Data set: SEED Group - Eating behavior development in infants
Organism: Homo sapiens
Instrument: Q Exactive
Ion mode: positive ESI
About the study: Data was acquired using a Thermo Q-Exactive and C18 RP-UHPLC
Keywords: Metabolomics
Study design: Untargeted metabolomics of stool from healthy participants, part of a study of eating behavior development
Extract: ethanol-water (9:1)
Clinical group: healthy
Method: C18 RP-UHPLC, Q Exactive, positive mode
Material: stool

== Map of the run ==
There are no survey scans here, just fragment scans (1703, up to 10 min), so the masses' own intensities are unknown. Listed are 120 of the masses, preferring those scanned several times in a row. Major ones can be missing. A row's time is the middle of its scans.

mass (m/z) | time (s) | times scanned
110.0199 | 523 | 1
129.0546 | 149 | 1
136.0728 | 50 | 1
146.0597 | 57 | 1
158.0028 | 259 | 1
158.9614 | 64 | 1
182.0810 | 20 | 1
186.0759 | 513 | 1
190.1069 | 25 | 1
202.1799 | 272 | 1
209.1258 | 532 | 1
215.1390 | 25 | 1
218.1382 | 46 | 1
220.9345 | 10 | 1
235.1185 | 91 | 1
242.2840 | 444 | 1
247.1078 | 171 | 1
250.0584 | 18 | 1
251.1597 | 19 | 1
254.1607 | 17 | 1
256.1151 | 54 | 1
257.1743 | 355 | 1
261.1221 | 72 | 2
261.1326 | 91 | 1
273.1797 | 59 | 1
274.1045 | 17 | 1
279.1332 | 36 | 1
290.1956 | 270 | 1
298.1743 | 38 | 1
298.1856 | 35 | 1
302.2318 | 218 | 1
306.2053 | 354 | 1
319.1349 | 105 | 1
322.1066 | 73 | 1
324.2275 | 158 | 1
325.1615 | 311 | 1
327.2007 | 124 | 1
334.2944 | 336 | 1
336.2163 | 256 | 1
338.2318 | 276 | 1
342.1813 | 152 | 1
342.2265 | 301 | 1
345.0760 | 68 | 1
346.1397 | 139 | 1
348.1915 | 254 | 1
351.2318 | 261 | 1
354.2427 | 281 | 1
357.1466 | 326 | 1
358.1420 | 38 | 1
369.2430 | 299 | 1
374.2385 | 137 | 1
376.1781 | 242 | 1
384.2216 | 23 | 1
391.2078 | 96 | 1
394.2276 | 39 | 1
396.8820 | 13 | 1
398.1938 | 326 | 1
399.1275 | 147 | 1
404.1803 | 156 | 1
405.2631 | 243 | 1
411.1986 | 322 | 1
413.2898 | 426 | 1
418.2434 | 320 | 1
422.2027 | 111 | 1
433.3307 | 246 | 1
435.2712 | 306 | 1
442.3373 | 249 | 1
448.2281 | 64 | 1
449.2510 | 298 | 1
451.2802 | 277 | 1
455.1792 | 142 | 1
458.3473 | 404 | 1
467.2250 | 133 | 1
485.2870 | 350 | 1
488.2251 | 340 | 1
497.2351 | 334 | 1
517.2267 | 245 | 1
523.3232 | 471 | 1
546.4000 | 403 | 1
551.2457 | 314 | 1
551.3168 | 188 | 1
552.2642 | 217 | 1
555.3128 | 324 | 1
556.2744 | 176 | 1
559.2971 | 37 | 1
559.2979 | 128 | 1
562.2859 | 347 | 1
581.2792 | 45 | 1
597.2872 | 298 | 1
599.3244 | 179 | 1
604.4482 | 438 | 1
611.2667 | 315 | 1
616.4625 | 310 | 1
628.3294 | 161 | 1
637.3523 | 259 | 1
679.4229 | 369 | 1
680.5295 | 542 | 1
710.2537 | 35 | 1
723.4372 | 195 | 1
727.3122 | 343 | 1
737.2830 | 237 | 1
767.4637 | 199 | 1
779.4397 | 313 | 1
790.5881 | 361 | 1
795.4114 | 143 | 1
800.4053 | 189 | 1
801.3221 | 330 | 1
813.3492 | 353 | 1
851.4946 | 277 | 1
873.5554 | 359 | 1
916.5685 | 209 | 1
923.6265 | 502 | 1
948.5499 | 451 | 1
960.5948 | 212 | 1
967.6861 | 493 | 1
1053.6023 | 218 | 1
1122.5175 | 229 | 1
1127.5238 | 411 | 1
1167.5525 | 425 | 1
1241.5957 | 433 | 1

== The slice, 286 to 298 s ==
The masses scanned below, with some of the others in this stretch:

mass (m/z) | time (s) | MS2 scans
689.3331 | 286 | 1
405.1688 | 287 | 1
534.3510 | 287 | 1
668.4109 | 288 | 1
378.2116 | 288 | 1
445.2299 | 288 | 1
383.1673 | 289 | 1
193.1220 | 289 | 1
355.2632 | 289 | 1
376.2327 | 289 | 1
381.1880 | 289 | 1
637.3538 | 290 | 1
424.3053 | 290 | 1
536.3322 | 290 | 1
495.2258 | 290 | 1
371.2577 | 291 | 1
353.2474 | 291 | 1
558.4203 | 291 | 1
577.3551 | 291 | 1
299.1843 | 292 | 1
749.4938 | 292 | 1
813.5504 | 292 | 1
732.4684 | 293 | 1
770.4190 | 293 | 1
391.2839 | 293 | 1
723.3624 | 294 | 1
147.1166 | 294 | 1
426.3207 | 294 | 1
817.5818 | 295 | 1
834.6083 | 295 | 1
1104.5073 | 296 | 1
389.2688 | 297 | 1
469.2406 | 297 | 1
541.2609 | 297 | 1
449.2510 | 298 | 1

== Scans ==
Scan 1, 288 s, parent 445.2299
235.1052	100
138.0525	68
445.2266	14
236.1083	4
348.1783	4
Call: Best ion formula, uncertain: C22H34N2NaO6+.
Peaks:
- 445.2266 C22H34N2NaO6+ (precursor)
- 235.1052 C10H16N2NaO3+
- 138.0525 C5H9NNaO2+

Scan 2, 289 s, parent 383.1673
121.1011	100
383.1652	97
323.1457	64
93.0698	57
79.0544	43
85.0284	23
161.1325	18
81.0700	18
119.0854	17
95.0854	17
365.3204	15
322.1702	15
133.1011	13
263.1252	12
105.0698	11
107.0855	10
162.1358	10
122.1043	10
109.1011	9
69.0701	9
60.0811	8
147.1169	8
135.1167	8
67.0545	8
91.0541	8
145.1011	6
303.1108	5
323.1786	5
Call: Likely formula C17H28O8 ([M+Na]+, ion C17H28NaO8+).
Peaks:
- 383.1652 C17H28NaO8+ (precursor)
- 323.1457 C15H24NaO6+ (loss of C2H4O2)
- 263.1252 C13H20NaO4+ (loss of C4H8O4)
- 161.1325 C12H17+
- 147.1169 C11H15+
- 145.1011 C11H13+
- 135.1167 C10H15+
- 121.1011 C9H13+
- 119.0854 C9H11+
- 109.1011 C8H13+
- 107.0855 C8H11+
- 105.0698 C8H9+
- 95.0854 C7H11+
- 93.0698 C7H9+
- 91.0541 C7H7+
- 85.0284 C4H5O2+
- 81.0700 C6H9+
- 79.0544 C6H7+
- 69.0701 C5H9+
- 67.0545 C5H7+
Structure candidates for C17H28O8 [M+Na]+, most likely first:
- 4,6,8-triacetyloxynonan-2-yl acetate, CC(=O)OC(C)CC(CC(CC(C)OC(C)=O)OC(C)=O)OC(C)=O 6%
- [(2R,3R,4R,5S)-3,4,5-triacetyloxynonan-2-yl] acetate, CCCCC(OC(C)=O)C(OC(C)=O)C(OC(C)=O)C(C)OC(C)=O 4%
- other 90%

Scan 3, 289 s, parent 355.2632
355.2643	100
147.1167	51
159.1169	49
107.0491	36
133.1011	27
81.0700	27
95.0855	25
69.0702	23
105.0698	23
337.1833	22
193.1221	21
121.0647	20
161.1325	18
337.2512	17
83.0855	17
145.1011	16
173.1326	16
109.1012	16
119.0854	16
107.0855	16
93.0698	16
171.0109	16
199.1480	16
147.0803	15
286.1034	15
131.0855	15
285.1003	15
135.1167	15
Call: Composition C24H35O2+; not identified further.
Peaks:
- 355.2643 C24H35O2+ (precursor)
- 337.2512 C24H33O+ (loss of H2O)
- 199.1480 C15H19+ (loss of C9H16O2)
- 193.1221 C12H17O2+ (loss of C12H18)
- 173.1326 C13H17+ (loss of C11H18O2)
- 161.1325 C12H17+ (loss of C12H18O2)
- 159.1169 C12H15+ (loss of C12H20O2)
- 147.1167 C11H15+
- 147.0803 C10H11O+
- 145.1011 C11H13+
- 135.1167 C10H15+
- 131.0855 C10H11+
- 121.0647 C8H9O+
- 119.0854 C9H11+
- 109.1012 C8H13+
- 107.0855 C8H11+
- 107.0491 C7H7O+
- 105.0698 C8H9+
- 95.0855 C7H11+
- 93.0698 C7H9+
- 83.0855 C6H11+
- 81.0700 C6H9+
- 69.0702 C5H9+

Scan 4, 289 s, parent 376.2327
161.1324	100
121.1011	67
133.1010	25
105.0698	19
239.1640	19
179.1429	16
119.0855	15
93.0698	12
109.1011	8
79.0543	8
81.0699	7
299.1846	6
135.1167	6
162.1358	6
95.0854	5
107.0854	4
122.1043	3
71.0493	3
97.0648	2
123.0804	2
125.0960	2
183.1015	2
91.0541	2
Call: Likely formula C18H30O7 ([M+NH4]+, ion C18H34NO7+).
Peaks:
- 299.1846 C16H27O5+ (loss of C2H7NO2)
- 239.1640 C14H23O3+ (loss of C4H11NO4)
- 179.1429 C12H19O+ (loss of C6H15NO6)
- 161.1324 C12H17+
- 135.1167 C10H15+
- 121.1011 C9H13+
- 119.0855 C9H11+
- 109.1011 C8H13+
- 105.0698 C8H9+
- 95.0854 C7H11+
- 93.0698 C7H9+
- 81.0699 C6H9+
- 79.0543 C6H7+

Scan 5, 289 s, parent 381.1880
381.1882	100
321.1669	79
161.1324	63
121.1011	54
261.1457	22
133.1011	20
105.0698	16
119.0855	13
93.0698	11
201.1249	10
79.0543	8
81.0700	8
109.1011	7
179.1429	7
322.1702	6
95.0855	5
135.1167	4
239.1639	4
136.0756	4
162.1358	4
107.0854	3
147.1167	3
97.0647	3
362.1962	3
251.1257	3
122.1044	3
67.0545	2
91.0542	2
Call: Appears at about the same time as scan 4, and the two masses fit one molecule, C18H30O7, as [M+NH4]+ there and [M+Na]+ here. So this ion is probably C18H30NaO7+.
Peaks:
- 381.1882 C18H30NaO7+ (precursor)
- 321.1669 C16H26NaO5+ (loss of C2H4O2)
- 261.1457 C14H22NaO3+ (loss of C4H8O4)
- 239.1639 C14H23O3+ (loss of C4H7NaO4)
- 201.1249 C12H18NaO+ (loss of C6H12O6)
- 179.1429 C12H19O+
- 161.1324 C12H17+
- 147.1167 C11H15+
- 135.1167 C10H15+
- 121.1011 C9H13+
- 119.0855 C9H11+
- 109.1011 C8H13+
- 107.0854 C8H11+
- 105.0698 C8H9+
- 95.0855 C7H11+
- 93.0698 C7H9+
- 81.0700 C6H9+
- 79.0543 C6H7+

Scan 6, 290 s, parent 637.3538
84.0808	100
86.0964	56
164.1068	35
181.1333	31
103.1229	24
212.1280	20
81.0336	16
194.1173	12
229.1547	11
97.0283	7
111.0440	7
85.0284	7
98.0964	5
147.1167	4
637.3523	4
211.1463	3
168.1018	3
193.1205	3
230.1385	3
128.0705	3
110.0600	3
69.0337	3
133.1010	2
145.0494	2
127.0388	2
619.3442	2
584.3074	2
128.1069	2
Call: Candidate ion formulas, none certain: C29H53N2O13+, score 0.54. Under C29H53N2O13+: fragments: 229.1547 C11H21N2O3+, 212.1280 C11H18NO3+, 194.1173 C11H16NO2+, 181.1333 C10H17N2O+, 164.1068 C10H14NO+, 147.1167 C11H15+, 111.0440 C6H7O2+, 103.1229 C5H15N2+, 98.0964 C6H12N+, 97.0283 C5H5O2+, 86.0964 C5H12N+, 85.0284 C4H5O2+, 84.0808 C5H10N+, 81.0336 C5H5O+. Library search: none.

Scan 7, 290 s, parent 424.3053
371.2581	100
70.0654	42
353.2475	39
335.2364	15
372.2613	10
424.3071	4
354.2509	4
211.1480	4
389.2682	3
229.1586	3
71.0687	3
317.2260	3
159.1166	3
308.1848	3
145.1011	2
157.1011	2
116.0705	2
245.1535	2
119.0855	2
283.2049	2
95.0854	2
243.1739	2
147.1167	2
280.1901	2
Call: Composition C24H42NO5+; not identified further. Likely class: Steroids and steroid derivatives.
Peaks:
- 424.3071 C24H42NO5+ (precursor)
- 371.2581 C24H35O3+ (loss of 2 H2O + NH3)
- 353.2475 C24H33O2+
- 335.2364 C24H31O+

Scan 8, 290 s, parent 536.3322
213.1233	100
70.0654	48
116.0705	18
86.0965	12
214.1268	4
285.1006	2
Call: Best ion formula, uncertain: C28H46N3O7+.
Peaks:
- 213.1233 C10H17N2O3+
- 116.0705 C5H10NO2+
- 86.0965 C5H12N+
- 70.0654 C4H8N+

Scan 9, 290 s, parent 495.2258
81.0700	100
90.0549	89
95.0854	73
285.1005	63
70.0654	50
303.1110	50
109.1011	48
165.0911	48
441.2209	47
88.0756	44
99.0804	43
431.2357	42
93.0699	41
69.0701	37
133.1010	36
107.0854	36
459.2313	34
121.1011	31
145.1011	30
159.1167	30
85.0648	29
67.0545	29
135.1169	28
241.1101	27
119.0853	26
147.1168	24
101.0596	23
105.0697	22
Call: Low-mass fragments fit 165.0911 C10H13O2+, 159.1167 C12H15+, 147.1168 C11H15+, 145.1011 C11H13+, 135.1169 C10H15+, 121.1011 C9H13+, 119.0853 C9H11+, 109.1011 C8H13+, 107.0854 C8H11+, 105.0697 C8H9+, 101.0596 C5H9O2+, 99.0804 C6H11O+, 95.0854 C7H11+, 93.0699 C7H9+, 90.0549 C3H8NO2+, 88.0756 C4H10NO+, 85.0648 C5H9O+, 81.0700 C6H9+, 70.0654 C4H8N+, 69.0701 C5H9+, 67.0545 C5H7+. No confident formula. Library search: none.

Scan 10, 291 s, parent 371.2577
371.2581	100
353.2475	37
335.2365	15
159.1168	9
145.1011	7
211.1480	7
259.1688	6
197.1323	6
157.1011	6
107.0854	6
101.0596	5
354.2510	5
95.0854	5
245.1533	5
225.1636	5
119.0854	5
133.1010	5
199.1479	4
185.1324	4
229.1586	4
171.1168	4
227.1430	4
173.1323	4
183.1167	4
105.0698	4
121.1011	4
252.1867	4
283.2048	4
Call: Composition C24H35O3+; not identified further. May be an in-source fragment.
Peaks:
- 371.2581 C24H35O3+ (precursor)
- 353.2475 C24H33O2+ (loss of H2O)
- 335.2365 C24H31O+ (loss of 2 H2O)
- 283.2048 C20H27O+ (loss of C4H8O2)
- 259.1688 C17H23O2+ (loss of C7H12O)
- 245.1533 C16H21O2+ (loss of C8H14O)
- 229.1586 C16H21O+ (loss of C8H14O2)
- 227.1430 C16H19O+ (loss of C8H16O2)
- 225.1636 C17H21+ (loss of C7H14O3)
- 211.1480 C16H19+ (loss of C8H16O3)
- 199.1479 C15H19+ (loss of C9H16O3)
- 197.1323 C15H17+ (loss of C9H18O3)
- 185.1324 C14H17+ (loss of C10H18O3)
- 183.1167 C14H15+ (loss of C10H20O3)
- 173.1323 C13H17+ (loss of C11H18O3)
- 171.1168 C13H15+
- 159.1168 C12H15+
- 157.1011 C12H13+
- 145.1011 C11H13+
- 121.1011 C9H13+
- 119.0854 C9H11+
- 107.0854 C8H11+
- 105.0698 C8H9+
- 101.0596 C5H9O2+
- 95.0854 C7H11+

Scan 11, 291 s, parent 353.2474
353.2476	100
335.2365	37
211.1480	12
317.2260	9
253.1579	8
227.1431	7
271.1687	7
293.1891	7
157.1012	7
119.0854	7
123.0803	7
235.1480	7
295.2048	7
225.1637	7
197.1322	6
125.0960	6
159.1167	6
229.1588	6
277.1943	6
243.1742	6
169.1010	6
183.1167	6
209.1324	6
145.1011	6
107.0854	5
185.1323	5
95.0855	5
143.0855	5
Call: Composition C24H33O2+; not identified further. May be an in-source fragment.
Peaks:
- 353.2476 C24H33O2+ (precursor)
- 335.2365 C24H31O+ (loss of H2O)
- 317.2260 C24H29+ (loss of 2 H2O)
- 295.2048 C21H27O+ (loss of C3H6O)
- 293.1891 C21H25O+ (loss of C3H8O)
- 277.1943 C21H25+ (loss of C3H8O2)
- 271.1687 C18H23O2+ (loss of C6H10)
- 253.1579 C18H21O+ (loss of C6H12O)
- 243.1742 C17H23O+ (loss of C7H10O)
- 235.1480 C18H19+ (loss of C6H14O2)
- 229.1588 C16H21O+ (loss of C8H12O)
- 227.1431 C16H19O+ (loss of C8H14O)
- 225.1637 C17H21+ (loss of C7H12O2)
- 211.1480 C16H19+ (loss of C8H14O2)
- 209.1324 C16H17+ (loss of C8H16O2)
- 197.1322 C15H17+ (loss of C9H16O2)
- 185.1323 C14H17+ (loss of C10H16O2)
- 183.1167 C14H15+ (loss of C10H18O2)
- 169.1010 C13H13+ (loss of C11H20O2)
- 159.1167 C12H15+ (loss of C12H18O2)
- 157.1012 C12H13+ (loss of C12H20O2)
- 145.1011 C11H13+
- 143.0855 C11H11+
- 125.0960 C8H13O+
- 123.0803 C8H11O+
- 119.0854 C9H11+
- 107.0854 C8H11+
- 95.0855 C7H11+

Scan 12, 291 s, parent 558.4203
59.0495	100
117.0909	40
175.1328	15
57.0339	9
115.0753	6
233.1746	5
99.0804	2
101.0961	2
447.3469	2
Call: PPG (9), CC(O)COC(C)COC(C)COC(C)COC(C)COC(C)COC(C)COC(C)COC(C)CO; C27H56O10, [M+NH4]+. No standard was run.
Peaks:
- 233.1746 C12H25O4+
- 175.1328 C9H19O3+
- 117.0909 C6H13O2+
- 115.0753 C6H11O2+
- 59.0495 C3H7O+
- 57.0339 C3H5O+
Structure candidates for C27H56O10 [M+NH4]+, most likely first:
- PPG (9), CC(O)COC(C)COC(C)COC(C)COC(C)COC(C)COC(C)COC(C)COC(C)CO 97%
- other 3%

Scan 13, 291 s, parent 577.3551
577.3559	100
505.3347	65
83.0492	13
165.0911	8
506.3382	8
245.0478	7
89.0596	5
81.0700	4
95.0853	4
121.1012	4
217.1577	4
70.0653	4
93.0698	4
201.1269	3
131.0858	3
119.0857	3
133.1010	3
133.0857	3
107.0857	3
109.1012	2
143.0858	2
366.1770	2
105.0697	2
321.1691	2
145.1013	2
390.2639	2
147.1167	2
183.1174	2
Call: Best ion formula, uncertain: C28H50N4NaO7+. This spectrum alone may not be enough to confirm it.
Peaks:
- 577.3559 C28H50N4NaO7+ (precursor)
- 505.3347 C25H46N4NaO5+ (loss of C3H4O2)
- 217.1577 C15H21O+
- 201.1269 C14H17O+
- 165.0911 C10H13O2+
- 131.0858 C10H11+
- 121.1012 C9H13+
- 119.0857 C9H11+
- 95.0853 C7H11+
- 93.0698 C7H9+
- 83.0492 C5H7O+
- 81.0700 C6H9+
- 70.0653 C4H8N+

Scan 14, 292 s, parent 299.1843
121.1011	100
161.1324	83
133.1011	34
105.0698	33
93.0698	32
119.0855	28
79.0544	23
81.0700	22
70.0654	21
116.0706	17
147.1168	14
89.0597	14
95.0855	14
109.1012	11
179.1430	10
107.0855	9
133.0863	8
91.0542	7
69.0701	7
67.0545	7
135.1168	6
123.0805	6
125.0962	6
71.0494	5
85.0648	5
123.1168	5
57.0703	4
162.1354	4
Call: Low-mass fragments fit 161.1324 C12H17+, 147.1168 C11H15+, 135.1168 C10H15+, 125.0962 C8H13O+, 123.1168 C9H15+, 123.0805 C8H11O+, 121.1011 C9H13+, 119.0855 C9H11+, 109.1012 C8H13+, 107.0855 C8H11+, 105.0698 C8H9+, 95.0855 C7H11+, 93.0698 C7H9+, 91.0542 C7H7+, 89.0597 C4H9O2+, 85.0648 C5H9O+, 81.0700 C6H9+, 79.0544 C6H7+, 71.0494 C4H7O+, 70.0654 C4H8N+, 69.0701 C5H9+, 67.0545 C5H7+. No confident formula. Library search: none.

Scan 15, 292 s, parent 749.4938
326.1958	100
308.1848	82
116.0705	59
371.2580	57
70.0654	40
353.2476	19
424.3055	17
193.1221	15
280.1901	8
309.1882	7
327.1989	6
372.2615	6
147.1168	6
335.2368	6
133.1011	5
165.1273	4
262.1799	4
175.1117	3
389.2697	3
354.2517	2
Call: Low-mass fragments fit 147.1168 C11H15+, 116.0705 C5H10NO2+, 70.0654 C4H8N+. Candidate ion formulas, none certain: C41H69N2O10+, score 0.27. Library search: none.

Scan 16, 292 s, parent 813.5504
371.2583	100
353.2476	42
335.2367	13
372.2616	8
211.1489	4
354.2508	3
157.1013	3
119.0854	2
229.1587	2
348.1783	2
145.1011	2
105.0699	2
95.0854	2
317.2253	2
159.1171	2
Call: Composition C48H77O10+; not identified further.
Peaks:
- 371.2583 C24H35O3+
- 353.2476 C24H33O2+
- 335.2367 C24H31O+

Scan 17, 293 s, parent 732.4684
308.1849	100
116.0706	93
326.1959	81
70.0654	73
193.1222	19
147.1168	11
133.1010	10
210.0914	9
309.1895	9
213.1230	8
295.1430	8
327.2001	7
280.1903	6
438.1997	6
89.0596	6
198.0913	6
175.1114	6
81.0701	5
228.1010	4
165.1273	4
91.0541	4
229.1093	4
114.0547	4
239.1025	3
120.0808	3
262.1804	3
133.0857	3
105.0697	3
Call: Best ion formula, uncertain: C41H66NO10+.
Peaks:
- 326.1959 C17H28NO5+
- 308.1849 C17H26NO4+
- 280.1903 C16H26NO3+
- 228.1010 C14H14NO2+
- 210.0914 C14H12NO+
- 198.0913 C13H12NO+
- 193.1222 C12H17O2+
- 175.1114 C12H15O+
- 165.1273 C11H17O+
- 147.1168 C11H15+
- 81.0701 C6H9+

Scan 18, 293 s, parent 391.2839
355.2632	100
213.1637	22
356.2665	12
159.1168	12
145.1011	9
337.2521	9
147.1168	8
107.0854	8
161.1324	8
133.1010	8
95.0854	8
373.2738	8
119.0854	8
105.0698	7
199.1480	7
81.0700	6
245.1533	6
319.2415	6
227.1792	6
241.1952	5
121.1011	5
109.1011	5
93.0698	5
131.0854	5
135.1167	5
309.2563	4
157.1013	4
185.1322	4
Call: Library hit: cholic acid; C24H40O5; [M+H-H2O]+; CC(CCC(=O)O)C1CCC2C3C(O)CC4CC(O)CCC4(C)C3CC(O)C12C. Alternative with the same formula: 1,3,12-Trihydroxycholan-24-oic acid (CC(CCC(=O)O)C1CCC2C3CCC4CC(O)CC(O)C4(C)C3CC(O)C12C).
Peaks:
- 355.2632 C24H35O2+ (loss of 2 H2O)
- 337.2521 C24H33O+ (loss of 3 H2O)
- 319.2415 C24H31+
- 309.2563 C23H33+
- 245.1533 C16H21O2+ (loss of C8H18O2)
- 241.1952 C18H25+ (loss of C6H14O4)
- 227.1792 C17H23+ (loss of C7H16O4)
- 213.1637 C16H21+ (loss of C8H18O4)
- 199.1480 C15H19+ (loss of C9H20O4)
- 185.1322 C14H17+
- 161.1324 C12H17+
- 159.1168 C12H15+
- 157.1013 C12H13+
- 147.1168 C11H15+
- 145.1011 C11H13+
- 135.1167 C10H15+
- 131.0854 C10H11+
- 121.1011 C9H13+
- 119.0854 C9H11+
- 109.1011 C8H13+
- 107.0854 C8H11+
- 105.0698 C8H9+
- 95.0854 C7H11+

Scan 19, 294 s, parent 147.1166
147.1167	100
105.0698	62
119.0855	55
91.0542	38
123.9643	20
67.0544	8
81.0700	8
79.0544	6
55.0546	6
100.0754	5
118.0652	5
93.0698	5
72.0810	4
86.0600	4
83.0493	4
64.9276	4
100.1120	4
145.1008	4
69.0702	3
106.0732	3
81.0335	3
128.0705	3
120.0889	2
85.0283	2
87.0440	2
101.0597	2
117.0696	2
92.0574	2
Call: Composition C11H15+; not identified further.
Peaks:
- 147.1167 C11H15+ (precursor)
- 119.0855 C9H11+ (loss of C2H4)
- 105.0698 C8H9+ (loss of C3H6)
- 93.0698 C7H9+ (loss of C4H6)
- 91.0542 C7H7+ (loss of C4H8)
- 81.0700 C6H9+ (loss of C5H6)
- 79.0544 C6H7+ (loss of C5H8)
- 69.0702 C5H9+ (loss of C6H6)
- 67.0544 C5H7+ (loss of C6H8)
- 55.0546 C4H7+ (loss of C7H8)

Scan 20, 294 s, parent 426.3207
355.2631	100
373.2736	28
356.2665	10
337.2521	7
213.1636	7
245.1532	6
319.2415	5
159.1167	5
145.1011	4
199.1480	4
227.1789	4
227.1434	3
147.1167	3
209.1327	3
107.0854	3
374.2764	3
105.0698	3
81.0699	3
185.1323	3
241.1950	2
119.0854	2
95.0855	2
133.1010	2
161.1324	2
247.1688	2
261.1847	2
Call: [M+NH4]+ of cholic acid (C24H40O5); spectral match. CC(CCC(=O)O)C1CCC2C3C(O)CC4CC(O)CCC4(C)C3CC(O)C12C.
Peaks:
- 373.2736 C24H37O3+ (loss of 2 H2O + NH3)
- 355.2631 C24H35O2+
- 337.2521 C24H33O+
- 227.1789 C17H23+
- 227.1434 C16H19O+
- 213.1636 C16H21+
- 209.1327 C16H17+
- 199.1480 C15H19+
- 185.1323 C14H17+
- 161.1324 C12H17+
- 159.1167 C12H15+
- 147.1167 C11H15+
- 145.1011 C11H13+
- 119.0854 C9H11+
- 107.0854 C8H11+
- 105.0698 C8H9+
- 95.0855 C7H11+
- 81.0699 C6H9+

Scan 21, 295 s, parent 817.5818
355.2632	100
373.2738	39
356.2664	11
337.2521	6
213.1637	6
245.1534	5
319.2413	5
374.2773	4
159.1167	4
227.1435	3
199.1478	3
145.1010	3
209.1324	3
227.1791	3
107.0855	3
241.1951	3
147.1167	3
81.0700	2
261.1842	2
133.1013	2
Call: Elutes with scan 18, and the two masses fit one molecule, C24H40O5, as [M+H-H2O]+ there and [2M+H]+ here. That would make the ion C48H81O10+.
Peaks:
- 373.2738 C24H37O3+
- 355.2632 C24H35O2+
- 337.2521 C24H33O+
- 319.2413 C24H31+
- 245.1534 C16H21O2+
- 213.1637 C16H21+
- 159.1167 C12H15+

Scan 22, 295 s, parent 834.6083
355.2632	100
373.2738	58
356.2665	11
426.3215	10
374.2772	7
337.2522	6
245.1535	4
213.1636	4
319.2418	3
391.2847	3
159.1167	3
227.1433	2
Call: Comes out with scan 18, and together they fit one molecule, C24H40O5, as [M+H-H2O]+ there and [2M+NH4]+ here. That would make the ion C48H84NO10+.
Peaks:
- 426.3215 C24H44NO5+
- 373.2738 C24H37O3+
- 355.2632 C24H35O2+
- 337.2522 C24H33O+
- 245.1535 C16H21O2+
- 213.1636 C16H21+

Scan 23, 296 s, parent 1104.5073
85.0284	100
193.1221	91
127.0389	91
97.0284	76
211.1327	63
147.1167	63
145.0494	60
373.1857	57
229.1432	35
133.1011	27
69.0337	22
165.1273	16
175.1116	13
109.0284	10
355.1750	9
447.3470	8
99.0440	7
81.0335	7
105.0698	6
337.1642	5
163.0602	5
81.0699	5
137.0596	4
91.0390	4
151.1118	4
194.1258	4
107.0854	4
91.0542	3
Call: Low-mass fragments fit 165.1273 C11H17O+, 163.0602 C6H11O5+, 147.1167 C11H15+, 145.0494 C6H9O4+, 127.0389 C6H7O3+, 109.0284 C6H5O2+, 105.0698 C8H9+, 99.0440 C5H7O2+, 97.0284 C5H5O2+, 85.0284 C4H5O2+, 81.0335 C5H5O+, 69.0337 C4H5O+. No confident formula. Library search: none.

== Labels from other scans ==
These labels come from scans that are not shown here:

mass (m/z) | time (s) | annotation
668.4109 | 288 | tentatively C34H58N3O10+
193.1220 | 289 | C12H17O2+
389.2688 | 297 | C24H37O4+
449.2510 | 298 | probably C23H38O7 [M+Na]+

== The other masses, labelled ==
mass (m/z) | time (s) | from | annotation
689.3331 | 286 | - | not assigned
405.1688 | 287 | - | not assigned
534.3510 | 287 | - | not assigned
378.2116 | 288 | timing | probably [M+NH4]+ of the molecule that gives 383.1673 (C17H28O8)
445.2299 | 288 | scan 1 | tentatively C22H34N2NaO6+
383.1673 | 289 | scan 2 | probably C17H28O8 [M+Na]+
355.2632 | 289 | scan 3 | C24H35O2+
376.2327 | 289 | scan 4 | probably C18H30O7 [M+NH4]+
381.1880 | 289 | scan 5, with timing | probably [M+Na]+ of the molecule that gives 376.2327 (C18H30O7)
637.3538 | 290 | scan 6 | not assigned
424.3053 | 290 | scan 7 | C24H42NO5+
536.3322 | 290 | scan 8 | tentatively C28H46N3O7+
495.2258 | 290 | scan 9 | not assigned
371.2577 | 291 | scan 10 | C24H35O3+
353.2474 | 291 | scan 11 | C24H33O2+
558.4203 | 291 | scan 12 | PPG (9), C27H56O10 [M+NH4]+, usually a lab contaminant
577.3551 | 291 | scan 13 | tentatively C28H50N4NaO7+
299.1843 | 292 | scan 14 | not assigned
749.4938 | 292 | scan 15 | not assigned
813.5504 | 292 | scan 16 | C48H77O10+
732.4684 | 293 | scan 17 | tentatively C41H66NO10+
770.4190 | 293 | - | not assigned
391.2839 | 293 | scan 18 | putatively cholic acid or an isomer, C24H40O5 [M+H-H2O]+
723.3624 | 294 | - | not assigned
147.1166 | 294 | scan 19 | C11H15+
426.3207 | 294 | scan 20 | putatively cholic acid, C24H40O5 [M+NH4]+
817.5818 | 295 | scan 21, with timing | probably [2M+H]+ of the molecule that gives 426.3207 (putatively cholic acid)
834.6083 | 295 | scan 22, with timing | probably [2M+NH4]+ of the molecule that gives 426.3207 (putatively cholic acid)
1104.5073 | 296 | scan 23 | not assigned
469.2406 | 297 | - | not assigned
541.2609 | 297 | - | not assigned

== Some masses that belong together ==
- At 289 s, 2 masses probably come from one molecule, C17H28O8: 383.1673 [M+Na]+ and 378.2116 [M+NH4]+.
- At 289 s, 2 masses probably come from one molecule, C18H30O7: 376.2327 [M+NH4]+ and 381.1880 [M+Na]+.
- At 294 s, 3 masses probably come from one molecule, putatively cholic acid (C24H40O5): 426.3207 [M+NH4]+, 817.5818 [2M+H]+ and 834.6083 [2M+NH4]+.